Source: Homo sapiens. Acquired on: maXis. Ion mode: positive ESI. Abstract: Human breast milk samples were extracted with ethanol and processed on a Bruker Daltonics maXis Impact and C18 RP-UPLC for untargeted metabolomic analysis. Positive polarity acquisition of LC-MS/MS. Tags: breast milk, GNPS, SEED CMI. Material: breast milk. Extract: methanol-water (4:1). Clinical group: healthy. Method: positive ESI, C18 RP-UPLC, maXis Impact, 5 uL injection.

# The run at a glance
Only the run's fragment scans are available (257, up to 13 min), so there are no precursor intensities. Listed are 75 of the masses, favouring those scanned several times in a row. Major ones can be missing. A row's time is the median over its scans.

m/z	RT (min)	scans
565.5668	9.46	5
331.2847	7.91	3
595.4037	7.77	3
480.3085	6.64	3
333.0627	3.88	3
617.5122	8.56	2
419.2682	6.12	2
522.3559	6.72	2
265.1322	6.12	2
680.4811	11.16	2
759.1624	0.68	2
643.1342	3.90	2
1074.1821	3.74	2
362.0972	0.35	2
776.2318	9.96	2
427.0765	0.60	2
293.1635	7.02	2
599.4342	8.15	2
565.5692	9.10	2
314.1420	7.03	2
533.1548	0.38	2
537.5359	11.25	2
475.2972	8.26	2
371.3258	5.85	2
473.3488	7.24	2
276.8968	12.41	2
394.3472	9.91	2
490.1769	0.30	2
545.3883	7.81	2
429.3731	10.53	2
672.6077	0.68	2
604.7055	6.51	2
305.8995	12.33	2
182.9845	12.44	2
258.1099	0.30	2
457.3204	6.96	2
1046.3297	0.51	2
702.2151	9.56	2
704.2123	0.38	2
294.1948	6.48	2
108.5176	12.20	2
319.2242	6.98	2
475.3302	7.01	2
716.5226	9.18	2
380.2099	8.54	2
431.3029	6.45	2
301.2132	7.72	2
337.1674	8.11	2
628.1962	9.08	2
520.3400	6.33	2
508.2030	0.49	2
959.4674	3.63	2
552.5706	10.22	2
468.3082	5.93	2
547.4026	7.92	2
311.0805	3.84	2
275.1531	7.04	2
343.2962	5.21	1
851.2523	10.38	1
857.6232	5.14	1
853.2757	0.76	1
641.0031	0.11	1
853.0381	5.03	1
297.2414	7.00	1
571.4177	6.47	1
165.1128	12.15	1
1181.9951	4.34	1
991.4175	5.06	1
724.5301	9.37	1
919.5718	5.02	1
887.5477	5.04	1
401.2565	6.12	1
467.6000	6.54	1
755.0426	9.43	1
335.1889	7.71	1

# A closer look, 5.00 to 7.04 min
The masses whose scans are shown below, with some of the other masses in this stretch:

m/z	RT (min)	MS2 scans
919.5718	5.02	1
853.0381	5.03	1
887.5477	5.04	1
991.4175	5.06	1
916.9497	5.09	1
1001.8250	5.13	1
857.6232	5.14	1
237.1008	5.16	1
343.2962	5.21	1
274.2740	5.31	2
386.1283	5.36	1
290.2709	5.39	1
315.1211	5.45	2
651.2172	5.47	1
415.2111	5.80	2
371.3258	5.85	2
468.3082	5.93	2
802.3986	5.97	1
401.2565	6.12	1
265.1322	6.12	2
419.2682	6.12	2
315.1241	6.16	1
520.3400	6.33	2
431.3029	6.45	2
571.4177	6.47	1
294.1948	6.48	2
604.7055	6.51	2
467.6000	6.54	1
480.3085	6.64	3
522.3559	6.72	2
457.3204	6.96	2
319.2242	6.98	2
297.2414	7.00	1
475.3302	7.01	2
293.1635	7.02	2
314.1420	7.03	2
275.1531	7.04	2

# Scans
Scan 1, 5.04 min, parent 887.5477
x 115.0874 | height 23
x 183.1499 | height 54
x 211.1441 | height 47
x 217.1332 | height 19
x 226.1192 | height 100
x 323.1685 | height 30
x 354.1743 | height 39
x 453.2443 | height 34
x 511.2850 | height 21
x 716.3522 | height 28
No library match. No formula scored well. Fragments with one fitting formula: 115.0874 C5H11N2O+.

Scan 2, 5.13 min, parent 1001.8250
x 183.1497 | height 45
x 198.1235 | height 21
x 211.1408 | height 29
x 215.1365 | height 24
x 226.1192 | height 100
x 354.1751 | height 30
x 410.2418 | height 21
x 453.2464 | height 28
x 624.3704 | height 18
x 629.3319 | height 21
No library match. No formula scored well.

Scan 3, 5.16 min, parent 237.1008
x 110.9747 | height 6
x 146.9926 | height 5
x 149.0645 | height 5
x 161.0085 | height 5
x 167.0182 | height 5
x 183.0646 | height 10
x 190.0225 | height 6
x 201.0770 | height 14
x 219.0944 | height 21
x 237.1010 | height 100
Ion formula probably C15H13N2O+. This scan alone may not settle the call.

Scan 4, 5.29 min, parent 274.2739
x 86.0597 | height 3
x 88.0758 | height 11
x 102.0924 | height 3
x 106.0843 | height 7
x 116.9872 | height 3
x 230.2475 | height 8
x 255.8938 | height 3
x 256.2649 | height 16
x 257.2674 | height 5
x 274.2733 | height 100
Ion formula probably C16H36NO2+.

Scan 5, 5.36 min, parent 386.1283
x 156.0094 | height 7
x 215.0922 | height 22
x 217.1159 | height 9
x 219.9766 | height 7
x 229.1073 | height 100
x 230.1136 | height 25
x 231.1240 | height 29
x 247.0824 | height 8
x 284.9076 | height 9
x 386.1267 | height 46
C18H20N5O3S+; most likely C18H19N5O3S as [M+H]+. No structure assigned. Confidence 0.81.
Candidates for C18H19N5O3S [M+H]+, with the chance of each:
- Denibulin, COC(=O)Nc1nc2ccc(Sc3ccc(NC(=O)C(C)N)cc3)cc2[nH]1: 0.07
- Nc1ccc(S(=O)(=O)Nc2nc3ccccc3nc2N2CCOCC2)cc1: 0.04
- COc1ccc(C)c(Nc2nccnc2NS(=O)(=O)c2cccc(N)c2)c1: 0.03
- none of these: 0.86
Assigned peaks:
- 215.0922 = C11H11N4O+ (loss of C7H9NO2S)
- 229.1073 = C12H13N4O+ (loss of C6H7NO2S)
- 231.1240 = C12H15N4O+ (loss of C6H5NO2S)
- 247.0824 = C11H11N4O3+ (loss of C7H9NS)
- 386.1267 = precursor

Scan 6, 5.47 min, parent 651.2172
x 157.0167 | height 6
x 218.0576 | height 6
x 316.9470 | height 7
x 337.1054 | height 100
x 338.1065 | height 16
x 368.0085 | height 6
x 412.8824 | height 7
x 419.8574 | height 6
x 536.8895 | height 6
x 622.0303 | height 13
Ion formula probably C36H36NaO10+. Another ion of the same compound would help confirm this. Confidence 0.52.

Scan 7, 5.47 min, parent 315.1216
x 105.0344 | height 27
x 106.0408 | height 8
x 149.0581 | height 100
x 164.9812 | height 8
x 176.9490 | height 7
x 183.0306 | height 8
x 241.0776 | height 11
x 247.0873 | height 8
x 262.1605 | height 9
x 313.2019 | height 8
Ion formula probably C18H19O5+. Much of the strong signal is not assigned to this ion.

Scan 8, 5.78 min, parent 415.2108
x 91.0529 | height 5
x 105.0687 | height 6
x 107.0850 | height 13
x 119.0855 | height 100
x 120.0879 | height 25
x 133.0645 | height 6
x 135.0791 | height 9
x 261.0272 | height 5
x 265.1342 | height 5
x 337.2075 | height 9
C24H31O6+; most likely C24H30O6 as [M+H]+. No structure assigned. This scan alone may not settle the call. Confidence 0.71.
Candidates, with the chance of each:
- Dimethyldibenzylidene sorbitol, Cc1ccc(C2OC3COC(c4ccc(C)c(C)c4)OC3C(C(O)CO)O2)cc1C as [M+H]+: 0.20
- Gelomulide O, CC(=O)OC1CC(OC(C)=O)C2(C)C(CCC34OC3C3=C(C)C(=O)OC3CC42)C1(C)C as [M+H-H2O]+: 0.07
- none of these: 0.73
Assigned peaks:
- 107.0850 = C8H11+
- 119.0855 = C9H11+
- 133.0645 = C9H9O+

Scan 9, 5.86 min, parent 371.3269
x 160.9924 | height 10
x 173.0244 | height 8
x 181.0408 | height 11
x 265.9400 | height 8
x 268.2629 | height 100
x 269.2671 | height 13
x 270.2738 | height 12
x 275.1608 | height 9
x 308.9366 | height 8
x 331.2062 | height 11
Ion formula probably C21H43N2O3+. Confidence 0.80.
Assigned peaks:
- 268.2629 = C17H34NO+ (loss of C4H9NO2)

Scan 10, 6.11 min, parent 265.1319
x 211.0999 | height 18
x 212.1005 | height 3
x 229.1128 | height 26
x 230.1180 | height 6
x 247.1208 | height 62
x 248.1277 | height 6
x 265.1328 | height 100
Ion formula probably C17H17N2O+. This scan alone may not settle the call.

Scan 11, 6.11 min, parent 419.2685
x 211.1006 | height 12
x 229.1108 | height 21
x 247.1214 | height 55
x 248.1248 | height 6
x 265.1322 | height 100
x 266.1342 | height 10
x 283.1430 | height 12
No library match. Formula candidates: C19H39N4O4S+, score 0.11.

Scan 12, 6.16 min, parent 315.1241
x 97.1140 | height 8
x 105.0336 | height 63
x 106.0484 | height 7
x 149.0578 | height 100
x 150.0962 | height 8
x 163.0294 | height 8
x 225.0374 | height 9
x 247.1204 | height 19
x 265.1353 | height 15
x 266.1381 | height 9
Ion formula probably C18H19O5+. Much of the strong signal is not assigned to this ion.

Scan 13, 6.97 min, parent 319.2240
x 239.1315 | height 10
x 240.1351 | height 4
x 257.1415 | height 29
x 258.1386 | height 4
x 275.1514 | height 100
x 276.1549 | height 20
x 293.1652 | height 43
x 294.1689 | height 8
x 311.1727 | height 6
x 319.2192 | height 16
Composition C18H32NaO3+; not identified further. Another ion of the same compound would help confirm this. Much of the strong signal is not assigned to this ion.

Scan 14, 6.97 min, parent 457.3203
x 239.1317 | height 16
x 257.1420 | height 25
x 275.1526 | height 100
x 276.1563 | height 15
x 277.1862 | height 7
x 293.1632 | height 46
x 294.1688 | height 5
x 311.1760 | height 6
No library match. Formula candidates: C23H45N4O3S+, score 0.13.

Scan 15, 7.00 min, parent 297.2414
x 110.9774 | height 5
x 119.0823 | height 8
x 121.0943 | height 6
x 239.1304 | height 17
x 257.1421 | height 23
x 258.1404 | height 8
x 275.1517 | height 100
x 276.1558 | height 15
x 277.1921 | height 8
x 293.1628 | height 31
Ion formula probably C18H33O3+. This scan alone may not settle the call. Much of the strong signal is not assigned to this ion.

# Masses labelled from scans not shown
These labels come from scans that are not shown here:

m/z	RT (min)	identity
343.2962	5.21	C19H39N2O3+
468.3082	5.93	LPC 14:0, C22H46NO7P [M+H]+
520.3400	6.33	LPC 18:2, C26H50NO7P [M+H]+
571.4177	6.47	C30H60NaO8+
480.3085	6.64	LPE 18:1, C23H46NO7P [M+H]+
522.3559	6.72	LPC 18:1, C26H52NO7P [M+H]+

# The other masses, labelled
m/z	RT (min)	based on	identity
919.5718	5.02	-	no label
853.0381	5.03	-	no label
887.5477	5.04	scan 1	no label
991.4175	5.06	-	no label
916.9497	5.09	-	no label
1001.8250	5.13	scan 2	no label
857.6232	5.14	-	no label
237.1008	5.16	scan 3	tentatively C15H13N2O+
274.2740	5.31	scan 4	tentatively C16H36NO2+
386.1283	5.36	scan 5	probably C18H19N5O3S [M+H]+
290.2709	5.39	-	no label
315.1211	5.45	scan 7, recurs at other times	tentatively C18H19O5+ (the spectrum may be mixed) (perhaps background, or a peak's tail)
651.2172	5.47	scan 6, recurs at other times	tentatively C36H36NaO10+ (perhaps background, or a peak's tail)
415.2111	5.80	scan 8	probably C24H30O6 [M+H]+
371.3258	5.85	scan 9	tentatively C21H43N2O3+
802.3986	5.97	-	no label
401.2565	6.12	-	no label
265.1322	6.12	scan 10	tentatively C17H17N2O+
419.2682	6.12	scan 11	no label
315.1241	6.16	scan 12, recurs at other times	tentatively C18H19O5+ (the spectrum may be mixed) (perhaps background, or a peak's tail)
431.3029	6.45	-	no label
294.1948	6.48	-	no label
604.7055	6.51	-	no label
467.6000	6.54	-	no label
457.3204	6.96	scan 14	no label
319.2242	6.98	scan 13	probably C18H32NaO3+ (the spectrum may be mixed)
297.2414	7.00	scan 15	tentatively C18H33O3+ (the spectrum may be mixed)
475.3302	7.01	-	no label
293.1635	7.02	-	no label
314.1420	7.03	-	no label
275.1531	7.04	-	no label